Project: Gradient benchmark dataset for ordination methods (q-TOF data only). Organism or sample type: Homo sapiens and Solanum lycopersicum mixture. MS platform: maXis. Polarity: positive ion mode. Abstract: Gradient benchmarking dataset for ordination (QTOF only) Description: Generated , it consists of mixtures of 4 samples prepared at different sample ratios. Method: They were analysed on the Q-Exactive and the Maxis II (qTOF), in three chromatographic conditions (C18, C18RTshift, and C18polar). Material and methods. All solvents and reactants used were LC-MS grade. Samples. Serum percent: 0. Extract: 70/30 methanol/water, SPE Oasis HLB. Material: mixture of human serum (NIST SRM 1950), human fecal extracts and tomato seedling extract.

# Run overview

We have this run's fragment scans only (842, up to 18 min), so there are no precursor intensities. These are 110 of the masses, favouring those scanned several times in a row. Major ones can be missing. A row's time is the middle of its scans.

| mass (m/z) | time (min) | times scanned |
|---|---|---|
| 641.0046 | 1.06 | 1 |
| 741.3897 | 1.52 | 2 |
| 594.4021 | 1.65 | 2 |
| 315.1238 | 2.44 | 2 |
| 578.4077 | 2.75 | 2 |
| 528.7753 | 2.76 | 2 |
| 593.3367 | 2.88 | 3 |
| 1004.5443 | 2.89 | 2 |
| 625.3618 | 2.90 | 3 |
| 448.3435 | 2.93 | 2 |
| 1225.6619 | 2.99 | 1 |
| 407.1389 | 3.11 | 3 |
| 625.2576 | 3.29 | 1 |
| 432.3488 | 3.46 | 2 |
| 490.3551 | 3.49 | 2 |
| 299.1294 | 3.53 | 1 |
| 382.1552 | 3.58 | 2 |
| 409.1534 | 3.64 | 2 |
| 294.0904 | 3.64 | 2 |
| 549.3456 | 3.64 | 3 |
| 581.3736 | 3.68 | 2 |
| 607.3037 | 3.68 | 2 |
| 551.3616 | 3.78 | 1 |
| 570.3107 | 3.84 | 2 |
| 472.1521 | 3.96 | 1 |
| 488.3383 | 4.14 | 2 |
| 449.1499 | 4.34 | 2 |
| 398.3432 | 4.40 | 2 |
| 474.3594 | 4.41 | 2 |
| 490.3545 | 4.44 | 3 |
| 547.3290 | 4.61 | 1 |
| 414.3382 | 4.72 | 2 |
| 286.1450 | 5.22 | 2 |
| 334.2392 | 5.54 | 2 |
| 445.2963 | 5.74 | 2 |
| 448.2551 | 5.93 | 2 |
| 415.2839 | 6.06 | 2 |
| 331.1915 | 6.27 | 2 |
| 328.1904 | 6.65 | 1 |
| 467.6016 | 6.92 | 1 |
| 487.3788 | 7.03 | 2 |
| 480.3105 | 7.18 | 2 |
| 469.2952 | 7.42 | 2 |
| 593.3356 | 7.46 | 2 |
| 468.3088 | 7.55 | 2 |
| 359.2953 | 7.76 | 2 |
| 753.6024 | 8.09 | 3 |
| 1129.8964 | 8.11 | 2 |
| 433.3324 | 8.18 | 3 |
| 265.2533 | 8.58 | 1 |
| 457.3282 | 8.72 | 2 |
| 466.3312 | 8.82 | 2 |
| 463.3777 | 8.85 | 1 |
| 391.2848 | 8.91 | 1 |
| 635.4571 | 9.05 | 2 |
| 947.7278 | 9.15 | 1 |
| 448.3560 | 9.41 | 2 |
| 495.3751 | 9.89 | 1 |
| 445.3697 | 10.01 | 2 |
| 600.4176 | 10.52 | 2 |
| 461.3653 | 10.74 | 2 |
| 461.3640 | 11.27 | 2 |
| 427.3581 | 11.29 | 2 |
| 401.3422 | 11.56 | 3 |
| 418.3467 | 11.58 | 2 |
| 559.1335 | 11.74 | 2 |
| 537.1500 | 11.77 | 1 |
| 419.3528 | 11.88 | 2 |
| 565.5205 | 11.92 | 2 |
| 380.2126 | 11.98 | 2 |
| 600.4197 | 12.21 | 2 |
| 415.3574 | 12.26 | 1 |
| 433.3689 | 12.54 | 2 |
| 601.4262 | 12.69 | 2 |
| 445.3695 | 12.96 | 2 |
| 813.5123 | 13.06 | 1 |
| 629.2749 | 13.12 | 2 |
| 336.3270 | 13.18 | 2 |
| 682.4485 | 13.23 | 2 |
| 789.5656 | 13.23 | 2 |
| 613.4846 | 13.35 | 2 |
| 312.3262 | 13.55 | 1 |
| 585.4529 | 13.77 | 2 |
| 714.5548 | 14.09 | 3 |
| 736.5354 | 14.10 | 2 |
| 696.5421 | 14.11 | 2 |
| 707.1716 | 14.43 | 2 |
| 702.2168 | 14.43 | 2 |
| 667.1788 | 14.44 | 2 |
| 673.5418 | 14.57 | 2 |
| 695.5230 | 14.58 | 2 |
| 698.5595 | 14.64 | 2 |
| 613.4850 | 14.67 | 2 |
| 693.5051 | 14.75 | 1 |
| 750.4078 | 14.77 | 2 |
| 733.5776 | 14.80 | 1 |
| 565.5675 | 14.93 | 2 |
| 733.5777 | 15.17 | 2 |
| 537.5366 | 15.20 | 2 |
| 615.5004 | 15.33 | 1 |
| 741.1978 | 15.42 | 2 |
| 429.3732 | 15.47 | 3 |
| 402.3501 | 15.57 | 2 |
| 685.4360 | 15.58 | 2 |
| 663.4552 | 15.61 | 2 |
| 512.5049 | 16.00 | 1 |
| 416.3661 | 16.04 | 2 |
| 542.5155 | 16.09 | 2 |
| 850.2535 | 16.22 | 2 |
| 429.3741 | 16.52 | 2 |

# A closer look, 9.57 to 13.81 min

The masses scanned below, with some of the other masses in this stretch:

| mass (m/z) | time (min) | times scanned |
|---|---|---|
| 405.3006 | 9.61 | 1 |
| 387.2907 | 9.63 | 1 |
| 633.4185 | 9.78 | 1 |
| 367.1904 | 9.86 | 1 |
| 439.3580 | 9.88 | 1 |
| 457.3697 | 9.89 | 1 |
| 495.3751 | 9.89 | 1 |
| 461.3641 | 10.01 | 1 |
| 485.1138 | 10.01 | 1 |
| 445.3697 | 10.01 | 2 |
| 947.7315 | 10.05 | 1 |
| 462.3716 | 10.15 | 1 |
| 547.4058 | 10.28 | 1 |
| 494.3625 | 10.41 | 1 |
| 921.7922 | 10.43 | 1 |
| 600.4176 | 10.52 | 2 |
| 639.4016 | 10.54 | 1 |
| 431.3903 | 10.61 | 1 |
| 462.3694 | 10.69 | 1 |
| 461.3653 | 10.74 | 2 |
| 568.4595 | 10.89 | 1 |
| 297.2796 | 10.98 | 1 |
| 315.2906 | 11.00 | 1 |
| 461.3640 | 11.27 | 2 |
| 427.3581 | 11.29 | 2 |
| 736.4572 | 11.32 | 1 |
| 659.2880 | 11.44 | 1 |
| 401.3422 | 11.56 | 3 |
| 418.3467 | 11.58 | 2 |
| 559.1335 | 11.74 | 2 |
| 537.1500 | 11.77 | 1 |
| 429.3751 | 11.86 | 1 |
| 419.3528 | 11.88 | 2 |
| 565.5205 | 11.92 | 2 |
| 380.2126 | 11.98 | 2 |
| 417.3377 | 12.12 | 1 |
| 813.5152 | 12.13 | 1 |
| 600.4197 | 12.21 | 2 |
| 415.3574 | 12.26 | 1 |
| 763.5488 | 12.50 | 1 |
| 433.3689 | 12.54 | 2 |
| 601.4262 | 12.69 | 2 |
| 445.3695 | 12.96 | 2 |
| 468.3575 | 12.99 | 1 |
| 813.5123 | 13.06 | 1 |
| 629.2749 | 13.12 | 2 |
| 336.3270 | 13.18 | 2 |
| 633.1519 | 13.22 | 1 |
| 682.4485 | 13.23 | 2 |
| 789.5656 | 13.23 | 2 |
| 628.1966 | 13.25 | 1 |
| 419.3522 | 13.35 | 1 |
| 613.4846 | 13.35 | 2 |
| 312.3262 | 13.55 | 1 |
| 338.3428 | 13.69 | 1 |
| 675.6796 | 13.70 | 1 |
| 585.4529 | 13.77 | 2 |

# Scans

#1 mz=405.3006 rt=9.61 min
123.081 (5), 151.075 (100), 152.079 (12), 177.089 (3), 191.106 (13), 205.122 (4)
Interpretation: Likely 11'-Carboxy-gamma-chromanol, Cc1c(O)cc2c(c1C)OC(C)(CCCC(C)CCCC(C)CCC(=O)O)CC2 or a close isomer (C25H40O4, [M+H]+).
Annotated peaks: 123.081 = C8H11O+; 151.075 = C9H11O2+; 191.106 = C12H15O2+

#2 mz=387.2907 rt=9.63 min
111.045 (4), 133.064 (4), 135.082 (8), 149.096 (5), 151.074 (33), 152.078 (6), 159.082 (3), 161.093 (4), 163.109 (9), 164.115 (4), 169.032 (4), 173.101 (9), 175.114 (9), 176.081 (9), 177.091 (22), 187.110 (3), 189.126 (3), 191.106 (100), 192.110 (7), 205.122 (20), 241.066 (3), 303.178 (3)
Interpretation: Comes out with scan 1, and the two masses fit one molecule, C25H40O4, as [M+H]+ there and [M+H-H2O]+ here. That would make the ion C25H39O3+.
Annotated peaks: 111.045 = C6H7O2+; 133.064 = C9H9O+; 149.096 = C10H13O+; 177.091 = C11H13O2+; 191.106 = C12H15O2+; 205.122 = C13H17O2+
Possible structures (probability): 11'-Carboxy-gamma-chromanol, Cc1c(O)cc2c(c1C)OC(C)(CCCC(C)CCCC(C)CCC(=O)O)CC2 as [M+H-H2O]+: 20%; CC(=O)C(C)CCCC(C)=CCCC1(C)CCc2c(C)c(O)c(C)c(C)c2O1 as [M+H]+: 5%; none of these: 75%

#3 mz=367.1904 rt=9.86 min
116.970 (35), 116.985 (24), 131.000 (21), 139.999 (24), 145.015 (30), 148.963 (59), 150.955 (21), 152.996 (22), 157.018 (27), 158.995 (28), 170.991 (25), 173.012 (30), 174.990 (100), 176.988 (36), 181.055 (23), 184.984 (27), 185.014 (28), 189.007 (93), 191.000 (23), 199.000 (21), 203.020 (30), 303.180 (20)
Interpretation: Probably not a sample metabolite as such: calcium adduct ion, CaC15H32N2O4Na+.

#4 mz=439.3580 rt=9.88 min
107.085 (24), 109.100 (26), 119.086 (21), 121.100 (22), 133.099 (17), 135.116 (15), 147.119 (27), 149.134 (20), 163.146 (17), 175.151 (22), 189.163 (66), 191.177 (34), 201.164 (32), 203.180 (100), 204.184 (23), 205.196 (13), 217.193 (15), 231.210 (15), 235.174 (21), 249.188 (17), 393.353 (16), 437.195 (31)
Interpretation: The ion is C30H47O2+.
Annotated peaks: 107.085 = C8H11+; 109.100 = C8H13+; 119.086 = C9H11+; 135.116 = C10H15+; 189.163 = C14H21+; 201.164 = C15H21+; 203.180 = C15H23+; 205.196 = C15H25+; 231.210 = C17H27+; 393.353 = C29H45+
Possible structures (probability): CC(C)C1=C2CCC3(C)C(CC=C4C5CC(C)(C)CCC5(C(=O)O)CCC43C)C2(C)CC1 as [M+H]+: 6%; Pyrocincholic acid methyl ester, COC(=O)C12CCC3=C(CCC4C3(C)CCC3C(C)(C)C(O)CCC43C)C1CC(C)(C)CC2 as [M+H-H2O]+: 4%; none of these: 90%

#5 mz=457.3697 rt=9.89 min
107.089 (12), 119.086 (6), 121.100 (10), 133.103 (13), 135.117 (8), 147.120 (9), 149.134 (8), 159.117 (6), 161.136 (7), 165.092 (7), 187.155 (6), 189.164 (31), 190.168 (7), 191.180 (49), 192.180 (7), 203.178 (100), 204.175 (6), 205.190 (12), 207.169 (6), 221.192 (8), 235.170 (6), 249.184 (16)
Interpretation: [M+H]+ of C30H48O3; a weak lead is Oleanolic acid, CC1(C)CCC2(C(=O)O)CCC3(C)C(=CCC4C5(C)CCC(O)C(C)(C)C5CCC43C)C2C1 or something close to it.
Annotated peaks: 119.086 = C9H11+; 121.100 = C9H13+; 135.117 = C10H15+; 159.117 = C12H15+; 165.092 = C10H13O2+; 189.164 = C14H21+; 191.180 = C14H23+; 203.178 = C15H23+; 235.170 = C15H23O2+; 249.184 = C16H25O2+
Possible structures for C30H48O3 [M+H]+ (probability): Oleanolic acid, CC1(C)CCC2(C(=O)O)CCC3(C)C(=CCC4C5(C)CCC(O)C(C)(C)C5CCC43C)C2C1: 11%; Ursolic acid, CC1CCC2(C(=O)O)CCC3(C)C(=CCC4C5(C)CCC(O)C(C)(C)C5CCC43C)C2C1C: 11%; Katonic acid, CC1(C(=O)O)CCC2(C)CCC3(C)C(=CCC4C5(C)CCC(O)C(C)(C)C5CCC43C)C2C1: 7%; Ursolic acid (Malol), CC1CC(C(=O)O)C2CCC3(C)C(=CCC4C5(C)CCC(O)C(C)(C)C5CCC43C)C2C1C: 5%; Oleanolic Acid (Caryophyllin), CC1(C)CC(C(=O)O)C2CCC3(C)C(=CCC4C5(C)CCC(O)C(C)(C)C5CCC43C)C2C1: 5%; none of these: 61%

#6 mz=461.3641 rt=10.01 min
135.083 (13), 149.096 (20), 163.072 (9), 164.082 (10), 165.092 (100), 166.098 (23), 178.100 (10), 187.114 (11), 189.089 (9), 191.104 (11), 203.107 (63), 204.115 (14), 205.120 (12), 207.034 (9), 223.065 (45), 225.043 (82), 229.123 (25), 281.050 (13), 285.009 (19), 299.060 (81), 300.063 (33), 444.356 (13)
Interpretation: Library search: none. No confident formula. Small ions: 165.092 C10H13O2+.

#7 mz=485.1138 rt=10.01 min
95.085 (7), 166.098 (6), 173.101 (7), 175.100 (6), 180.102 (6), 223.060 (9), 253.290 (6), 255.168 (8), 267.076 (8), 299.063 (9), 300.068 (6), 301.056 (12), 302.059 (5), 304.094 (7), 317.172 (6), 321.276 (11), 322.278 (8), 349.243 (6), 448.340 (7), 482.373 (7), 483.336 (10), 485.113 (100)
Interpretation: Best ion formula, uncertain: C23H21F3N2NaO3S+. Another ion of the same compound would help confirm this.
Annotated peaks: 95.085 = C7H11+; 166.098 = C10H14O2+•; 223.060 = C9H13F2O2S+; 300.068 = C16H14NO3S+; 485.113 = C23H21F3N2NaO3S+ (precursor)

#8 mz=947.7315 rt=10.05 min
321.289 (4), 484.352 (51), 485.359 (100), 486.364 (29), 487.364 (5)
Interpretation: Best ion formula, uncertain: C58H100NaO8+. Another ion of the same compound would help confirm this.
Annotated peaks: 485.359 = C29H50NaO4+

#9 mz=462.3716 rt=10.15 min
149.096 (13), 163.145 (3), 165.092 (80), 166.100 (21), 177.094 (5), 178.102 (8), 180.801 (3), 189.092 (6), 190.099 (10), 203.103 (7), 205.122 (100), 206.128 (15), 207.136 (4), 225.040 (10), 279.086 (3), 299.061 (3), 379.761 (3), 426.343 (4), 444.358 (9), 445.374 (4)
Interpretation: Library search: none. Candidate ion formulas, none certain: C25H53NO4P+, score 0.88. Top candidate: [M+H]+ of C25H52NO4P. Under C25H53NO4P+: assigned product ions: 444.358 C25H51NO3P+, 149.096 C10H13O+.

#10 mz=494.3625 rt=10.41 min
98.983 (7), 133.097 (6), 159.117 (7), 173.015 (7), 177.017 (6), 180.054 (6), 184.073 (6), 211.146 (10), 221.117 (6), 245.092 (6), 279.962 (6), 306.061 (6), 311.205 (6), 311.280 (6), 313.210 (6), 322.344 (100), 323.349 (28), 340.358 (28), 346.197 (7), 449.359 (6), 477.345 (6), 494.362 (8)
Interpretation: The ion is C25H53NO6P+.

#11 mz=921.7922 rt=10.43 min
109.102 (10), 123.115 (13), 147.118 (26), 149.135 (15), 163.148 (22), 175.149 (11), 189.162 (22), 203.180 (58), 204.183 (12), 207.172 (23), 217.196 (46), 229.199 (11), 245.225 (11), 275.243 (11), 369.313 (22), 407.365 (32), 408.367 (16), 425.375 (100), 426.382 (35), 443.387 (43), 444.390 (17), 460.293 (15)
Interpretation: The ion is C60H105O6+. A better scan would help confirm this.

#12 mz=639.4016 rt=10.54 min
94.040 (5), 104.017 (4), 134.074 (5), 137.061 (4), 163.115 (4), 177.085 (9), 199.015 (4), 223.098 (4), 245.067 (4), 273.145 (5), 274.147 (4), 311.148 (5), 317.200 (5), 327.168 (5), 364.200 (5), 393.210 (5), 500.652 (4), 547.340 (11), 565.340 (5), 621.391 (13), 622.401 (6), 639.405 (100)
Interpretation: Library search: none. No confident formula. Mass differences fit H2O to 621.391. Small ions: 94.040 C4H4N3+.

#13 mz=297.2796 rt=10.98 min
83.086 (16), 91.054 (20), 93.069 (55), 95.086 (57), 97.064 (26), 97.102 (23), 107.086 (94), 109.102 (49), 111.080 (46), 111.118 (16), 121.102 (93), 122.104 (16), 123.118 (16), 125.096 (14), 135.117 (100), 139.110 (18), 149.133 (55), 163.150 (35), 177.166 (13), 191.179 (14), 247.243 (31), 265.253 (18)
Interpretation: The ion is C19H37O2+.
Annotated peaks: 83.086 = C6H11+; 91.054 = C7H7+; 93.069 = C7H9+; 95.086 = C7H11+; 97.064 = C6H9O+; 97.102 = C7H13+; 107.086 = C8H11+; 109.102 = C8H13+; 111.080 = C7H11O+; 121.102 = C9H13+; 123.118 = C9H15+; 125.096 = C8H13O+; 135.117 = C10H15+; 149.133 = C11H17+; 247.243 = C18H31+; 265.253 = C18H33O+

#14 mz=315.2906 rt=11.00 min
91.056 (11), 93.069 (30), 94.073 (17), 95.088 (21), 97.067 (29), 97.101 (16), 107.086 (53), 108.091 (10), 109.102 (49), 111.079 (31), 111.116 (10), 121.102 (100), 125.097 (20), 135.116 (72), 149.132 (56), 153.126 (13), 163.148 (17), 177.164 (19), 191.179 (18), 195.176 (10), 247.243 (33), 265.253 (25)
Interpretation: C19H39O3+; most likely C19H38O3 as [M+H]+. No structure assigned.
Annotated peaks: 93.069 = C7H9+; 97.101 = C7H13+; 107.086 = C8H11+; 111.116 = C8H15+; 121.102 = C9H13+; 125.097 = C8H13O+; 135.116 = C10H15+; 149.132 = C11H17+; 163.148 = C12H19+; 247.243 = C18H31+; 265.253 = C18H33O+

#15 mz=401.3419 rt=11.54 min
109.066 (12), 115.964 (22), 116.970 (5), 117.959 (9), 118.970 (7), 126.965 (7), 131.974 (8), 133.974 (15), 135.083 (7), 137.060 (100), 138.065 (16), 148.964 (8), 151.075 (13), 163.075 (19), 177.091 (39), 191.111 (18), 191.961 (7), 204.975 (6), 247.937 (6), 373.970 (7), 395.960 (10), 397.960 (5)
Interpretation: C27H45O2+; most likely C27H44O2 as [M+H]+. No structure assigned.
Annotated peaks: 109.066 = C7H9O+; 137.060 = C8H9O2+; 151.075 = C9H11O2+; 163.075 = C10H11O2+; 177.091 = C11H13O2+
Possible structures for C27H44O2 [M+H]+ (probability): CC(=CCCC(C)CCCC1(C)CCc2cc(O)cc(C)c2O1)CCCC(C)C: 14%; CC(C)=CCCC(C)CCCC(C)CCCC1(C)CCc2cc(O)cc(C)c2O1: 13%; CC(=CCCC1(C)CCc2cc(O)cc(C)c2O1)CCCC(C)CCCC(C)C: 7%; none of these: 66%

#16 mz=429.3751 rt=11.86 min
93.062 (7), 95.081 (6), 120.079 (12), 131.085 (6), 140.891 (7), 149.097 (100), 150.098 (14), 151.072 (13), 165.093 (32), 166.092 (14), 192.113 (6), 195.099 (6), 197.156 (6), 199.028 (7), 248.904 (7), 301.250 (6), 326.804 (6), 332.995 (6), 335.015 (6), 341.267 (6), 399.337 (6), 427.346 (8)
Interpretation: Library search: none. No confident formula. Small ions: 149.097 C10H13O+, 131.085 C10H11+.

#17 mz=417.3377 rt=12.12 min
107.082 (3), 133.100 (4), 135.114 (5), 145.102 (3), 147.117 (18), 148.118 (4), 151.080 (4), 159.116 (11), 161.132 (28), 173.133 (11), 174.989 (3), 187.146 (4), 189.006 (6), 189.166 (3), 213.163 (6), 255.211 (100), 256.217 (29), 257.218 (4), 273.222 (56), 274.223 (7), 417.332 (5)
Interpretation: Formula C27H44O3, ion [M+H]+. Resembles Tigogenin (CC1CCC2(OC1)OC1CC3C4CCC5CC(O)CCC5(C)C4CCC3(C)C1C2C) but not peak for peak; possibly an isomer.
Annotated peaks: 145.102 = C11H13+; 147.117 = C11H15+; 161.132 = C12H17+; 173.133 = C13H17+; 255.211 = C19H27+; 273.222 = C19H29O+; 417.332 = C27H45O3+ (precursor)

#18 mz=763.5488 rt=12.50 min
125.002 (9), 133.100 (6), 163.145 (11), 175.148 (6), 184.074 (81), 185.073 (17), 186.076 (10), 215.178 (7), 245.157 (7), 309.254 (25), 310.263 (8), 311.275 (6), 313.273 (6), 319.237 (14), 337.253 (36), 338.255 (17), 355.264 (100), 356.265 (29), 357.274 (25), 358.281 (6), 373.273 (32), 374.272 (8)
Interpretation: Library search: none. No confident formula. Small ions: 133.100 C10H13+.

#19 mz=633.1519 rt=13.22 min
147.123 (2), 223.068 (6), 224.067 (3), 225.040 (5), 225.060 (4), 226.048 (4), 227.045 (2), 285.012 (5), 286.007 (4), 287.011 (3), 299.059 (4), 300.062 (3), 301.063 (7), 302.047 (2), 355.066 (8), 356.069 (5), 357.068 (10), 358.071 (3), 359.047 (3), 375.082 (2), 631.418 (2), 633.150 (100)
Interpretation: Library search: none. No confident formula.

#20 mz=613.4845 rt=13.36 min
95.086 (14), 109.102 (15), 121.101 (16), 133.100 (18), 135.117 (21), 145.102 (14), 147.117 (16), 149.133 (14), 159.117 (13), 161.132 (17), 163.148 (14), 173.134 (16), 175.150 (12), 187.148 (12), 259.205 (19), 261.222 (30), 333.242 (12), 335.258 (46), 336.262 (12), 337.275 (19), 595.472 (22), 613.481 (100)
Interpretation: The ion is C39H65O5+.
Annotated peaks: 95.086 = C7H11+; 109.102 = C8H13+; 121.101 = C9H13+; 133.100 = C10H13+; 135.117 = C10H15+; 145.102 = C11H13+; 147.117 = C11H15+; 149.133 = C11H17+; 159.117 = C12H15+; 161.132 = C12H17+; 163.148 = C12H19+; 187.148 = C14H19+; 259.205 = C18H27O+; 261.222 = C18H29O+; 333.242 = C21H33O3+; 335.258 = C21H35O3+; 337.275 = C21H37O3+; 595.472 = C39H63O4+; 613.481 = C39H65O5+ (precursor)

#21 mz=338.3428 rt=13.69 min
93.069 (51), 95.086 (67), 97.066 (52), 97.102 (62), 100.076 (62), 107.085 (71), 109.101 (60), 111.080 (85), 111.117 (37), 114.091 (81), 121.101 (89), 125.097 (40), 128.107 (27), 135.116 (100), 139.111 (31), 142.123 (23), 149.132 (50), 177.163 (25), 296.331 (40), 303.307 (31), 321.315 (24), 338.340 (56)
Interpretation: C22H43NO, [M+H]+: FA 22:1 amide or an isomer (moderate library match).
Annotated peaks: 95.086 = C7H11+; 97.102 = C7H13+; 100.076 = C5H10NO+; 107.085 = C8H11+; 109.101 = C8H13+; 111.117 = C8H15+; 114.091 = C6H12NO+; 121.101 = C9H13+; 125.097 = C8H13O+; 128.107 = C7H14NO+; 135.116 = C10H15+; 142.123 = C8H16NO+; 149.132 = C11H17+; 177.163 = C13H21+; 296.331 = C20H42N+; 321.315 = C22H41O+; 338.340 = C22H44NO+ (precursor)

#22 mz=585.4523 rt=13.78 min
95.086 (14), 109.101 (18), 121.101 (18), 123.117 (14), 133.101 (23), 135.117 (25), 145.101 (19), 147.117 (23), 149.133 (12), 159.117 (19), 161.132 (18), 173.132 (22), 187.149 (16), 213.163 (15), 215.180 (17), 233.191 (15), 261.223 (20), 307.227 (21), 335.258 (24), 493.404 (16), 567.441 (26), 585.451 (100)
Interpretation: The ion is C37H61O5+. Class: Glycerolipids.
Annotated peaks: 95.086 = C7H11+; 109.101 = C8H13+; 121.101 = C9H13+; 123.117 = C9H15+; 133.101 = C10H13+; 135.117 = C10H15+; 145.101 = C11H13+; 147.117 = C11H15+; 149.133 = C11H17+; 159.117 = C12H15+; 161.132 = C12H17+; 173.132 = C13H17+; 213.163 = C16H21+; 215.180 = C16H23+; 233.191 = C16H25O+; 261.223 = C18H29O+; 307.227 = C19H31O3+; 335.258 = C21H35O3+; 493.404 = C34H53O2+; 567.441 = C37H59O4+; 585.451 = C37H61O5+ (precursor)

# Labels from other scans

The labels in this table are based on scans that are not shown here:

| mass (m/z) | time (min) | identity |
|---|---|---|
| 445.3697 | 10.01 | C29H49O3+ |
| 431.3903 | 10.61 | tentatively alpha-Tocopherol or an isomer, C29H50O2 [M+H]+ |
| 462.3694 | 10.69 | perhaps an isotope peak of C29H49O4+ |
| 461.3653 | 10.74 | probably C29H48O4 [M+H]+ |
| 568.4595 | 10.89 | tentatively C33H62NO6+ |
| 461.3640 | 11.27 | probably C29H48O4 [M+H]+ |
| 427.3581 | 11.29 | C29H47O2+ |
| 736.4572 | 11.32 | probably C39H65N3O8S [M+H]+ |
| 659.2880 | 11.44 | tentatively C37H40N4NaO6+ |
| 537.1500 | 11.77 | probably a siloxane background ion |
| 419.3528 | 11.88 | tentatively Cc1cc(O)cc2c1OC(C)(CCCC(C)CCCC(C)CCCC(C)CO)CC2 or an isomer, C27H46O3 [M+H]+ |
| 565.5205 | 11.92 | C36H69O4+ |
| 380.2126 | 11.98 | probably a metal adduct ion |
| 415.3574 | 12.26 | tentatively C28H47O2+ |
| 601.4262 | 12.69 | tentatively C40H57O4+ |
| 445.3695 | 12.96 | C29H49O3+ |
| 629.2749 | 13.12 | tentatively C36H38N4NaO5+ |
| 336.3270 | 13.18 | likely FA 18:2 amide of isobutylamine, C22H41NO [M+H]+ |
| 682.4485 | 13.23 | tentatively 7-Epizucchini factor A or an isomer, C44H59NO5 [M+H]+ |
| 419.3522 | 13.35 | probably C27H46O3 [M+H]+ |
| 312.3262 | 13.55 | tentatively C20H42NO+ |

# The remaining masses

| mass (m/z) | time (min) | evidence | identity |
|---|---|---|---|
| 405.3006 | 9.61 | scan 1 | likely 11'-Carboxy-gamma-chromanol or an isomer, C25H40O4 [M+H]+ |
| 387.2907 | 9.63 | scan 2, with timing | probably [M+H-H2O]+ of the molecule that gives 405.3006 (likely 11'-Carboxy-gamma-chromanol or an isomer) |
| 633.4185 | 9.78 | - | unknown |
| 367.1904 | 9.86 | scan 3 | probably a calcium adduct ion |
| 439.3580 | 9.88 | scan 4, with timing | probably [M+H-H2O]+ of the molecule that gives 457.3697 (tentatively Oleanolic acid or an isomer) |
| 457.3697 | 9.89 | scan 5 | tentatively Oleanolic acid or an isomer, C30H48O3 [M+H]+ |
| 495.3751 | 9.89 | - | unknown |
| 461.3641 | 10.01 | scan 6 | unknown |
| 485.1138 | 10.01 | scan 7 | tentatively C23H21F3N2NaO3S+ |
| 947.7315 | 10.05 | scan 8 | tentatively C58H100NaO8+ |
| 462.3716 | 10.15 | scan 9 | unknown |
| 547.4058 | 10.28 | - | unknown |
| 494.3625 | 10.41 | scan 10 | probably C25H53NO6P+ |
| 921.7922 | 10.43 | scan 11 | probably C60H105O6+ |
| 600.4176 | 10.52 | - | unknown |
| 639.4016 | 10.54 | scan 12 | unknown |
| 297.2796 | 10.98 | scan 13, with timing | probably [M+H-H2O]+ of the molecule that gives 315.2906 (C19H38O3) |
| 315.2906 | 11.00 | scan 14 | probably C19H38O3 [M+H]+ |
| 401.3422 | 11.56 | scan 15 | probably C27H44O2 [M+H]+ |
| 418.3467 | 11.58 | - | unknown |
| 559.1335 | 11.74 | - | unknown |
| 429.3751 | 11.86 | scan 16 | unknown |
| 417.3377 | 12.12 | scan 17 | tentatively Tigogenin or an isomer, C27H44O3 [M+H]+ |
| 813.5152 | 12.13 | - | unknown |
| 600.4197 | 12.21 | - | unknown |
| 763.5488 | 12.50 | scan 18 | unknown |
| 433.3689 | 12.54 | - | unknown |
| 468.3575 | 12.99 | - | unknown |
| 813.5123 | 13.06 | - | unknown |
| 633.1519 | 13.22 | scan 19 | unknown |
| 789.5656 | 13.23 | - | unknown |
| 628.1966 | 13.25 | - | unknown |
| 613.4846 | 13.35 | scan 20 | C39H65O5+ |
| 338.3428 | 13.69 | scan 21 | tentatively FA 22:1 amide or an isomer, C22H43NO [M+H]+, usually a lab contaminant |
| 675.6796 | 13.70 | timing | probably [2M+H]+ of the molecule that gives 338.3428 (tentatively FA 22:1 amide or an isomer), usually a lab contaminant |
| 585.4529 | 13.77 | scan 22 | C37H61O5+ |

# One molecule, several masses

- At 9.61 min, 2 masses probably come from one molecule, likely 11'-Carboxy-gamma-chromanol or an isomer (C25H40O4): 405.3006 [M+H]+ and 387.2907 [M+H-H2O]+.
- At 9.89 min, 2 masses probably come from one molecule, tentatively Oleanolic acid or an isomer (C30H48O3): 457.3697 [M+H]+ and 439.3580 [M+H-H2O]+.
- At 11.00 min, 2 masses probably come from one molecule, C19H38O3: 315.2906 [M+H]+ and 297.2796 [M+H-H2O]+.
- At 13.69 min, 2 masses probably come from one molecule, tentatively FA 22:1 amide or an isomer (C22H43NO), usually a lab contaminant: 338.3428 [M+H]+ and 675.6796 [2M+H]+.